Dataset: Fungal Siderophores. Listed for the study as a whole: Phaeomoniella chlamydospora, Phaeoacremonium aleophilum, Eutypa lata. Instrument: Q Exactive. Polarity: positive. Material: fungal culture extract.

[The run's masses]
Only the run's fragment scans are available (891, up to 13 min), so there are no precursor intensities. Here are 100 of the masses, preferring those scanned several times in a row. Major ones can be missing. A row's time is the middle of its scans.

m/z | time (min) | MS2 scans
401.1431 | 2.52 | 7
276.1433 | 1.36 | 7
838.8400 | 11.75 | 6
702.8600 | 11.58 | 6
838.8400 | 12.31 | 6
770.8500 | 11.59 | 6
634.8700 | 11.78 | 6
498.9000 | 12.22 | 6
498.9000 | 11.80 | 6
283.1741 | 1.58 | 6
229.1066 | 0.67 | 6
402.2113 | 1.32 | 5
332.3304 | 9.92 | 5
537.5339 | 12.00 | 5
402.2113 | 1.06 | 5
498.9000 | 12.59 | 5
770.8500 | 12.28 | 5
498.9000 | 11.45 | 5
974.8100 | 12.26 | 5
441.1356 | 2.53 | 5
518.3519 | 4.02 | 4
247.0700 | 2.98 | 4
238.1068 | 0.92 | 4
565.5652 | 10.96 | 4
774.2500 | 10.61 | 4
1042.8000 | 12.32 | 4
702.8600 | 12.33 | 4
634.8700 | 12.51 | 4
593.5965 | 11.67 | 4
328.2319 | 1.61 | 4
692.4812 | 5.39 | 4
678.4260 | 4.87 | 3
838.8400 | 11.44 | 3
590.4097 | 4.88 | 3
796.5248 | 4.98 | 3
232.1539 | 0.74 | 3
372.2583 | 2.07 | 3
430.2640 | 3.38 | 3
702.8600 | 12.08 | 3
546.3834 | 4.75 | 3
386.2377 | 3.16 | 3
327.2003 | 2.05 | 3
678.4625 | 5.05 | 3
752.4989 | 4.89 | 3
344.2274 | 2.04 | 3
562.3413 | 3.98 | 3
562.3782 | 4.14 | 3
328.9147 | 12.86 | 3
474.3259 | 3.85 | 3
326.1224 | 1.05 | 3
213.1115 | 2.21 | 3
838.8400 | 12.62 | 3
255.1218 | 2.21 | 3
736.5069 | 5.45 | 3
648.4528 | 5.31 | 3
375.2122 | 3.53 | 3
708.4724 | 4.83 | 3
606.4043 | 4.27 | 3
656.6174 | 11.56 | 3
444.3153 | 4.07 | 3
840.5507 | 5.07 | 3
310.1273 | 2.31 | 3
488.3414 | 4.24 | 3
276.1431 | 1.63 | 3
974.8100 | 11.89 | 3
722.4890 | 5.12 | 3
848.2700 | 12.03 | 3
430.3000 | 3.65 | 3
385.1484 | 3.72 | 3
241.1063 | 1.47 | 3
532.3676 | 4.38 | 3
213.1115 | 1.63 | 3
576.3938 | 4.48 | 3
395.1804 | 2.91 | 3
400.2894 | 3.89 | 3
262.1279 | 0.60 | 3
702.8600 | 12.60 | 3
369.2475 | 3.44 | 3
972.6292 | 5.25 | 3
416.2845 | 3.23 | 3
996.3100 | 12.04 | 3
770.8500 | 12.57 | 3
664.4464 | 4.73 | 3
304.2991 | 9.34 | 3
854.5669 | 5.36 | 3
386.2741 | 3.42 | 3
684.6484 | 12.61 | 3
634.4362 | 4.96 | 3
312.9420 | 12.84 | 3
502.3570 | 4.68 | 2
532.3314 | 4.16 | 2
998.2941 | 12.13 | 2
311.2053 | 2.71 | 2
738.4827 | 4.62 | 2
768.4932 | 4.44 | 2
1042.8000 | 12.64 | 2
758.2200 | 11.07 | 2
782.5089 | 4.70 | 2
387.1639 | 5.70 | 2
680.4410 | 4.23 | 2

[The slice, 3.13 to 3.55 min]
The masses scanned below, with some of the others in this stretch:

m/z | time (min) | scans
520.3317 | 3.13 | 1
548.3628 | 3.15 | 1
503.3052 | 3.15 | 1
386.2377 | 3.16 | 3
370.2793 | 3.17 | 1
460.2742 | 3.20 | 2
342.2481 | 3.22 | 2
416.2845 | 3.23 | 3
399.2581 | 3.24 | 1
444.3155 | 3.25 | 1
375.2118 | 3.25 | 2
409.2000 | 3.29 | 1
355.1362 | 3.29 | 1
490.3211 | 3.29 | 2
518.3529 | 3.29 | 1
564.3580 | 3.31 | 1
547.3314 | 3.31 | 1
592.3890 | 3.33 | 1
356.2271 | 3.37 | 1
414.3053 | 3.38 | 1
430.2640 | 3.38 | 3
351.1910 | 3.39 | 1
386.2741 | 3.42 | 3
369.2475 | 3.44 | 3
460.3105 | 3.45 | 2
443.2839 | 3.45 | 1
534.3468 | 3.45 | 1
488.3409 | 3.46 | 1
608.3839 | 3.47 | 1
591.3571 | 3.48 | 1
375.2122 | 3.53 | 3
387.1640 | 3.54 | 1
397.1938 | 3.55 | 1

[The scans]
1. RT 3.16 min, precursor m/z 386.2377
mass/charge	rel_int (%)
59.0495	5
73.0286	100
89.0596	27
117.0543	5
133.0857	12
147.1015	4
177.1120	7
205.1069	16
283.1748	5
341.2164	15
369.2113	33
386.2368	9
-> Likely formula C16H32O9 ([M+NH4]+, ion C16H36NO9+). (p = 0.98). Class: Carboxylic acids and derivatives.
Fragment ions: 59.0495 = C3H7O+; 73.0286 = C3H5O2+; 89.0596 = C4H9O2+; 117.0543 = C5H9O3+; 147.1015 = C7H15O3+; 205.1069 = C9H17O5+; 283.1748 = C12H27O7+; 341.2164 = C15H33O8+ (CH3NO lost); 369.2113 = C16H33O9+ (NH3 lost); 386.2368 = precursor
Structure candidates for C16H32O9 [M+NH4]+, most likely first: COCCOCCOCCOCCOCCOCCOCCOC=O 0.43; something else 0.57

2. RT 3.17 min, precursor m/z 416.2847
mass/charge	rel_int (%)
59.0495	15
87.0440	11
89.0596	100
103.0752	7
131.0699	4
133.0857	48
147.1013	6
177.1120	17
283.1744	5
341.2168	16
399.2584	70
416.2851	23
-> Likely formula C18H38O9 ([M+NH4]+, ion C18H42NO9+). (p = 0.97).
Fragment ions: 59.0495 = C3H7O+; 87.0440 = C4H7O2+; 89.0596 = C4H9O2+; 103.0752 = C5H11O2+; 147.1013 = C7H15O3+; 283.1744 = C12H27O7+; 341.2168 = C15H33O8+ (C3H9NO lost); 399.2584 = C18H39O9+ (NH3 lost); 416.2851 = precursor
Structure candidates for C18H38O9 [M+NH4]+, most likely first: CC(O)COC(C)COCCOCCOCCOCCOCCOCCO (in silico) 0.13; COCCOCCOCCOCCOCCOCCOCCOCCCO 0.05; COCCOCCOCCOCCOCCOCCOCCOCCOC 0.05; CC(CO)OCC(C)OCCOCCOCCOCCOCCOCCO (in silico) 0.03; something else 0.74

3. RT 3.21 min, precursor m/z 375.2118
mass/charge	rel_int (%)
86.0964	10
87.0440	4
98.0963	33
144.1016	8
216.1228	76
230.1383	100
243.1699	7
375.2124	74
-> Likely formula C17H30N2O7 ([M+H]+, ion C17H31N2O7+). (p = 0.97). Class: Carboxylic acids and derivatives.
Fragment ions: 86.0964 = C5H12N+; 98.0963 = C6H12N+; 144.1016 = C7H14NO2+; 216.1228 = C10H18NO4+; 230.1383 = C11H20NO4+; 243.1699 = C12H23N2O3+; 375.2124 = precursor

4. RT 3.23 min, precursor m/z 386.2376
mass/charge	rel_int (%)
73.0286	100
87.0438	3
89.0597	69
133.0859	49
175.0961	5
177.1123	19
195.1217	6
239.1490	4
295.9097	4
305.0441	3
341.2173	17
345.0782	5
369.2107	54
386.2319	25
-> Likely formula C16H32O9 ([M+NH4]+, ion C16H36NO9+). (p = 0.96).
Fragment ions: 73.0286 = C3H5O2+; 89.0597 = C4H9O2+; 175.0961 = C8H15O4+; 195.1217 = C8H19O5+; 341.2173 = C15H33O8+ (CH3NO lost); 369.2107 = C16H33O9+ (NH3 lost)
Structure candidates for C16H32O9 [M+NH4]+, most likely first: COCCOCCOCCOCCOCCOCCOCCOC=O 0.43; something else 0.57

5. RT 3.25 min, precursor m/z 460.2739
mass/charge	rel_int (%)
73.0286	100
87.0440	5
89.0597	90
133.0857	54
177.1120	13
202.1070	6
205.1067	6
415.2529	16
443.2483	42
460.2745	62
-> Likely formula C19H38O11 ([M+NH4]+, ion C19H42NO11+). (p = 0.96).
Fragment ions: 73.0286 = C3H5O2+; 87.0440 = C4H7O2+; 89.0597 = C4H9O2+; 202.1070 = C9H16NO4+; 205.1067 = C9H17O5+; 415.2529 = C18H39O10+ (CH3NO lost); 443.2483 = C19H39O11+ (NH3 lost); 460.2745 = precursor
Structure candidates for C19H38O11 [M+NH4]+, most likely first: O=COCCOCCOCCOCCOCCOCCOCCOCCOCCO (in silico) 0.21; something else 0.79

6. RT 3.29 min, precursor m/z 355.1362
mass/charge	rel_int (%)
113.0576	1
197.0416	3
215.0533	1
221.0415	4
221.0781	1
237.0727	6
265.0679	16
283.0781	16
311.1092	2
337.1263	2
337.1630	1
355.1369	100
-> Likely formula C15H24O8 ([M+Na]+, ion C15H24NaO8+). (p = 0.92).
Fragment ions: 113.0576 = C4H10NaO2+; 197.0416 = C7H10NaO5+; 221.0415 = C9H10NaO5+; 221.0781 = C10H14NaO4+; 237.0727 = C10H14NaO5+; 265.0679 = C11H14NaO6+ (C4H10O2 lost); 283.0781 = C11H16NaO7+ (C4H8O lost); 311.1092 = C13H20NaO7+ (C2H4O lost); 337.1263 = C15H22NaO7+ (H2O lost); 355.1369 = precursor

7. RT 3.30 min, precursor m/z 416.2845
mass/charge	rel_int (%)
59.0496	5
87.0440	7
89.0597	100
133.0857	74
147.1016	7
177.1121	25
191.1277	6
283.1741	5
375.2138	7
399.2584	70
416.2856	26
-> Likely formula C18H38O9 ([M+NH4]+, ion C18H42NO9+). (p = 0.97). Class: Organooxygen compounds.
Fragment ions: 59.0496 = C3H7O+; 87.0440 = C4H7O2+; 89.0597 = C4H9O2+; 147.1016 = C7H15O3+; 191.1277 = C9H19O4+; 283.1741 = C12H27O7+; 399.2584 = C18H39O9+ (NH3 lost); 416.2856 = precursor
Structure candidates for C18H38O9 [M+NH4]+, most likely first: CC(O)COC(C)COCCOCCOCCOCCOCCOCCO (in silico) 0.13; COCCOCCOCCOCCOCCOCCOCCOCCCO 0.05; COCCOCCOCCOCCOCCOCCOCCOCCOC 0.05; CC(CO)OCC(C)OCCOCCOCCOCCOCCOCCO (in silico) 0.03; something else 0.74

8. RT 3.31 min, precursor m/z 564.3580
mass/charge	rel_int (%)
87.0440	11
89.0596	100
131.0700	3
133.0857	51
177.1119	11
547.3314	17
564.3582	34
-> Level 2: dodecaethylene glycol | C24H50O13 | [M+NH4]+ | OCCOCCOCCOCCOCCOCCOCCOCCOCCOCCOCCOCCO.
Fragment ions: 87.0440 = C4H7O2+; 89.0596 = C4H9O2+ (*CCOCCO); 131.0700 = C6H11O3+; 547.3314 = C24H51O13+ (NH3 lost); 564.3582 = precursor

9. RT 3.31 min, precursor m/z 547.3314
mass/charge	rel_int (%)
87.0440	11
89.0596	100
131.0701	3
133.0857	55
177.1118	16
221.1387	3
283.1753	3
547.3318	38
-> Appears at about the same time as scan 8, and together they fit one molecule, C24H50O13, as [M+NH4]+ there and [M+H]+ here. The ion is then C24H51O13+.
Fragment ions: 87.0440 = C4H7O2+; 89.0596 = C4H9O2+; 547.3318 = precursor

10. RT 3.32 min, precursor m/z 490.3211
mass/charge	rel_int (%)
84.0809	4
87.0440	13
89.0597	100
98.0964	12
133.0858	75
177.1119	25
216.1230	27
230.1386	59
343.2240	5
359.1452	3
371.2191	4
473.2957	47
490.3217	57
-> Composition C21H48NO11+; not identified further. (p = 0.99). Class: Organooxygen compounds.
Fragment ions: 87.0440 = C4H7O2+; 89.0597 = C4H9O2+; 216.1230 = C10H18NO4+; 230.1386 = C11H20NO4+; 473.2957 = C21H45O11+ (NH3 lost); 490.3217 = precursor

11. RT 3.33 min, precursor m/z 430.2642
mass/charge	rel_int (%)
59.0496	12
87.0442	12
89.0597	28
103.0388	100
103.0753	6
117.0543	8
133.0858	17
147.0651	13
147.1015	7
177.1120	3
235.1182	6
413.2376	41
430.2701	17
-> Likely formula C18H36O10 ([M+NH4]+, ion C18H40NO10+). (p = 0.99). Class: Carboxylic acids and derivatives.
Fragment ions: 59.0496 = C3H7O+; 87.0442 = C4H7O2+; 89.0597 = C4H9O2+; 103.0388 = C4H7O3+; 103.0753 = C5H11O2+; 117.0543 = C5H9O3+; 147.0651 = C6H11O4+; 147.1015 = C7H15O3+; 235.1182 = C10H19O6+; 413.2376 = C18H37O10+ (NH3 lost)
Structure candidates for C18H36O10 [M+NH4]+, most likely first: COCCOCCOCCOCCOCCOCCOCCOCC(=O)OC 0.34; CCOC(=O)COCCOCCOCCOCCOCCOCCOCCO 0.11; COCCOCCOCCOCCOCCOCCOCCOCCC(=O)O 0.10; something else 0.45

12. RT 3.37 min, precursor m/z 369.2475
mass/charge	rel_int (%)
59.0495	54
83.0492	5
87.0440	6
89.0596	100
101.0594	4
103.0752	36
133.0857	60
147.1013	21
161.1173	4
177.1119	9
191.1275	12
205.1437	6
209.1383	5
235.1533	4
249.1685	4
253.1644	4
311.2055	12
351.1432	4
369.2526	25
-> Likely formula C17H36O8 ([M+H]+, ion C17H37O8+). (p = 0.96). Class: Organooxygen compounds.
Fragment ions: 59.0495 = C3H7O+; 83.0492 = C5H7O+; 87.0440 = C4H7O2+; 89.0596 = C4H9O2+; 101.0594 = C5H9O2+; 103.0752 = C5H11O2+; 147.1013 = C7H15O3+; 161.1173 = C8H17O3+; 191.1275 = C9H19O4+; 205.1437 = C10H21O4+; 209.1383 = C9H21O5+; 253.1644 = C11H25O6+; 311.2055 = C14H31O7+ (C3H6O lost)

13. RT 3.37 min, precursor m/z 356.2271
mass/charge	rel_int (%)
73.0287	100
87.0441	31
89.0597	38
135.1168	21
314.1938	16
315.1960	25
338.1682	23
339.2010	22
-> Formula C15H30O8 ([M+NH4]+), rings plus double bonds: 1. No structure assigned.
Fragment ions: 73.0287 = C3H5O2+; 87.0441 = C4H7O2+; 89.0597 = C4H9O2+; 135.1168 = C10H15+; 339.2010 = C15H31O8+ (NH3 lost)

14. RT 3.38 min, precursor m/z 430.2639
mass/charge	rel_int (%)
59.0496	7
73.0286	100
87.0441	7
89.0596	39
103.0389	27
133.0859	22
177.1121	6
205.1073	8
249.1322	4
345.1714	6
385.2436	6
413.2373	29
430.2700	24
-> Likely formula C18H36O10 ([M+NH4]+, ion C18H40NO10+). (p = 0.90).
Fragment ions: 59.0496 = C3H7O+; 73.0286 = C3H5O2+; 87.0441 = C4H7O2+; 89.0596 = C4H9O2+; 103.0389 = C4H7O3+; 205.1073 = C9H17O5+; 385.2436 = C17H37O9+ (CH3NO lost); 413.2373 = C18H37O10+ (NH3 lost)
Structure candidates for C18H36O10 [M+NH4]+, most likely first: COCCOCCOCCOCCOCCOCCOCCOCCOC=O 0.18; something else 0.82

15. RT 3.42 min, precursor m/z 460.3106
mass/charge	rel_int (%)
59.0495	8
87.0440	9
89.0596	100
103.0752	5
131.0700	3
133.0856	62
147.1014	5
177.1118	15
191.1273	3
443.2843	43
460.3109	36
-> Likely formula C20H42O10 ([M+NH4]+, ion C20H46NO10+). (p = 0.96). Class: Organooxygen compounds.
Fragment ions: 59.0495 = C3H7O+; 87.0440 = C4H7O2+; 89.0596 = C4H9O2+; 103.0752 = C5H11O2+; 147.1014 = C7H15O3+; 443.2843 = C20H43O10+ (NH3 lost); 460.3109 = precursor

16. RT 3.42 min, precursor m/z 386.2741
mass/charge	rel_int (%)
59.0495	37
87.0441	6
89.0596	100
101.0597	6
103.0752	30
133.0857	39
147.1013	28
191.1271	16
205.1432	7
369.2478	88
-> Appears at about the same time as scan 12, and the two masses fit one molecule, C17H36O8, as [M+H]+ there and [M+NH4]+ here. That would make the ion C17H40NO8+.
Fragment ions: 59.0495 = C3H7O+; 87.0441 = C4H7O2+; 89.0596 = C4H9O2+; 101.0597 = C5H9O2+; 103.0752 = C5H11O2+; 147.1013 = C7H15O3+; 191.1271 = C9H19O4+; 205.1432 = C10H21O4+; 369.2478 = C17H37O8+ (NH3 lost)

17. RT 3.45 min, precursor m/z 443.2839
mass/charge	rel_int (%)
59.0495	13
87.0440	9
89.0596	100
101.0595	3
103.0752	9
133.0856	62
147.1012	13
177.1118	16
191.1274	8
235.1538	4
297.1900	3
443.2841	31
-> Comes out with scan 15, and the two masses fit one molecule, C20H42O10, as [M+NH4]+ there and [M+H]+ here. So this ion is probably C20H43O10+.
Fragment ions: 59.0495 = C3H7O+; 87.0440 = C4H7O2+; 89.0596 = C4H9O2+; 103.0752 = C5H11O2+; 147.1012 = C7H15O3+; 191.1274 = C9H19O4+; 443.2841 = precursor

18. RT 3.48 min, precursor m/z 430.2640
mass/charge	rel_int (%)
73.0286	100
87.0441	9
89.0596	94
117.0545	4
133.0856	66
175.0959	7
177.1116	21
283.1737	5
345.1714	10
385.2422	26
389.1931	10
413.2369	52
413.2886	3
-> Likely formula C18H36O10 ([M+NH4]+, ion C18H40NO10+). (p = 0.90).
Fragment ions: 73.0286 = C3H5O2+; 87.0441 = C4H7O2+; 89.0596 = C4H9O2+; 175.0959 = C8H15O4+; 385.2422 = C17H37O9+ (CH3NO lost); 413.2369 = C18H37O10+ (NH3 lost)
Structure candidates for C18H36O10 [M+NH4]+, most likely first: COCCOCCOCCOCCOCCOCCOCCOCCOC=O 0.18; something else 0.82

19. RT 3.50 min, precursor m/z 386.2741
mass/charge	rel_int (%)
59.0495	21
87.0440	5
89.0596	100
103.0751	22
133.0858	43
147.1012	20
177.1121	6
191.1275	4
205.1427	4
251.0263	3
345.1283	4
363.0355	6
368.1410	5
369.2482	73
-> Appears at about the same time as scan 12, and together they fit one molecule, C17H36O8, as [M+H]+ there and [M+NH4]+ here. The ion is then C17H40NO8+.
Fragment ions: 59.0495 = C3H7O+; 87.0440 = C4H7O2+; 89.0596 = C4H9O2+; 103.0751 = C5H11O2+; 147.1012 = C7H15O3+; 191.1275 = C9H19O4+; 205.1427 = C10H21O4+; 369.2482 = C17H37O8+ (NH3 lost)

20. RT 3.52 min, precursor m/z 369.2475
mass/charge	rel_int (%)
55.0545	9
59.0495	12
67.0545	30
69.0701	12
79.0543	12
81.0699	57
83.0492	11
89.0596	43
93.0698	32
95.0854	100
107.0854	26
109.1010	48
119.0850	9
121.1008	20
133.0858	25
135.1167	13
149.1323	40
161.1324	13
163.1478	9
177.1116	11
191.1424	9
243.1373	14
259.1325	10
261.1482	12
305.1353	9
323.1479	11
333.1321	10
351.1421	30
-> Likely formula C17H36O8 ([M+H]+, ion C17H37O8+). (p = 0.90). Class: Organooxygen compounds. This scan alone may not settle the call.
Fragment ions: 55.0545 = C4H7+; 59.0495 = C3H7O+; 67.0545 = C5H7+; 69.0701 = C5H9+; 79.0543 = C6H7+; 81.0699 = C6H9+; 83.0492 = C5H7O+; 89.0596 = C4H9O2+; 93.0698 = C7H9+; 95.0854 = C7H11+; 107.0854 = C8H11+; 109.1010 = C8H13+; 119.0850 = C9H11+; 121.1008 = C9H13+; 135.1167 = C10H15+; 149.1323 = C11H17+; 161.1324 = C12H17+; 163.1478 = C12H19+; 191.1424 = C13H19O+

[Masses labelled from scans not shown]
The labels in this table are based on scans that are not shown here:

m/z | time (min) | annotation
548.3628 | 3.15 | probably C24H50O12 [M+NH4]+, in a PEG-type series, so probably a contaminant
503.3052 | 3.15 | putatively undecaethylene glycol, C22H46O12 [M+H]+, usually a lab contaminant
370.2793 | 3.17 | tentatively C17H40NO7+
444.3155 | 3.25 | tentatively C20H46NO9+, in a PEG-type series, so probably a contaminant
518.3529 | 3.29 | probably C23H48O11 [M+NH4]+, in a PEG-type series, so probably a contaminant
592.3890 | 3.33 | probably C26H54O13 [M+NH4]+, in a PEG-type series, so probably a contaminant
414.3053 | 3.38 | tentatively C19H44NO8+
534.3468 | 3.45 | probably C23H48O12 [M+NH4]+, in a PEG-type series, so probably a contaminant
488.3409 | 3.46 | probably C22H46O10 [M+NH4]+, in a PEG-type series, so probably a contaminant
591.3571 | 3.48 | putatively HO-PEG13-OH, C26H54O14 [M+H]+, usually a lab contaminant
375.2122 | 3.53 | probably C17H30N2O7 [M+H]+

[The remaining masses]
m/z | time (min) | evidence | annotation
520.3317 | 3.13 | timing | probably [M+NH4]+ of the molecule that gives 503.3052 (putatively undecaethylene glycol), usually a lab contaminant
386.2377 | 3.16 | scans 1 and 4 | probably C16H32O9 [M+NH4]+, in a PEG-type series, so probably a contaminant
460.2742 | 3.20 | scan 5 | probably C19H38O11 [M+NH4]+
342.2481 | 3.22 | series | likely a PEG-type polymer or detergent, one of a series 44.026 Da apart in neutral mass
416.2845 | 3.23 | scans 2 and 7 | probably C18H38O9 [M+NH4]+, in a PEG-type series, so probably a contaminant
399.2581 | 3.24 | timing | probably [M+H]+ of the molecule that gives 416.2845 (C18H38O9), in a PEG-type series, so probably a contaminant
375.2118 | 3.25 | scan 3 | probably C17H30N2O7 [M+H]+
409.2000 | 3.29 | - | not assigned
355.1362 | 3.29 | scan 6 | probably C15H24O8 [M+Na]+
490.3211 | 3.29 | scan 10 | C21H48NO11+, in a PEG-type series, so probably a contaminant
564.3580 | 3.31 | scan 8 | putatively dodecaethylene glycol, C24H50O13 [M+NH4]+, usually a lab contaminant
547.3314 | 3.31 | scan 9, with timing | probably [M+H]+ of the molecule that gives 564.3580 (putatively dodecaethylene glycol), usually a lab contaminant
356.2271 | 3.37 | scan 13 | probably C15H30O8 [M+NH4]+
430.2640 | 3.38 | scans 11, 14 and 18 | probably C18H36O10 [M+NH4]+, in a PEG-type series, so probably a contaminant
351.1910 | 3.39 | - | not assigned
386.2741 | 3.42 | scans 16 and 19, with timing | probably [M+NH4]+ of the molecule that gives 369.2475 (C17H36O8), in a PEG-type series, so probably a contaminant
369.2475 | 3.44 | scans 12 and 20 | probably C17H36O8 [M+H]+, in a PEG-type series, so probably a contaminant
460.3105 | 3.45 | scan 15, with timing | probably [M+NH4]+ of the molecule that gives 443.2839 (C20H42O10), in a PEG-type series, so probably a contaminant
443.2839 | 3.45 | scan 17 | probably C20H42O10 [M+H]+, in a PEG-type series, so probably a contaminant
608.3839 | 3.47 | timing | probably [M+NH4]+ of the molecule that gives 591.3571 (putatively HO-PEG13-OH), usually a lab contaminant
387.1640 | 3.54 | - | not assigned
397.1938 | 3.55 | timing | probably [M+Na]+ of the molecule that gives 375.2122 (C17H30N2O7)

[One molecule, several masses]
- At 3.15 min, 2 masses probably come from one molecule, putatively undecaethylene glycol (C22H46O12), usually a lab contaminant: 503.3052 [M+H]+ and 520.3317 [M+NH4]+.
- At 3.23 min, 2 masses probably come from one molecule, C18H38O9, in a PEG-type series, so probably a contaminant: 416.2845 [M+NH4]+ and 399.2581 [M+H]+.
- At 3.31 min, 2 masses probably come from one molecule, putatively dodecaethylene glycol (C24H50O13), usually a lab contaminant: 564.3580 [M+NH4]+ and 547.3314 [M+H]+.
- At 3.44 min, 2 masses probably come from one molecule, C17H36O8, in a PEG-type series, so probably a contaminant: 369.2475 [M+H]+ and 386.2741 [M+NH4]+.
- At 3.45 min, 2 masses probably come from one molecule, C20H42O10, in a PEG-type series, so probably a contaminant: 443.2839 [M+H]+ and 460.3105 [M+NH4]+.
- At 3.48 min, 2 masses probably come from one molecule, putatively HO-PEG13-OH (C26H54O14), usually a lab contaminant: 591.3571 [M+H]+ and 608.3839 [M+NH4]+.
- At 3.53 min, 2 masses probably come from one molecule, C17H30N2O7: 375.2122 [M+H]+ and 397.1938 [M+Na]+.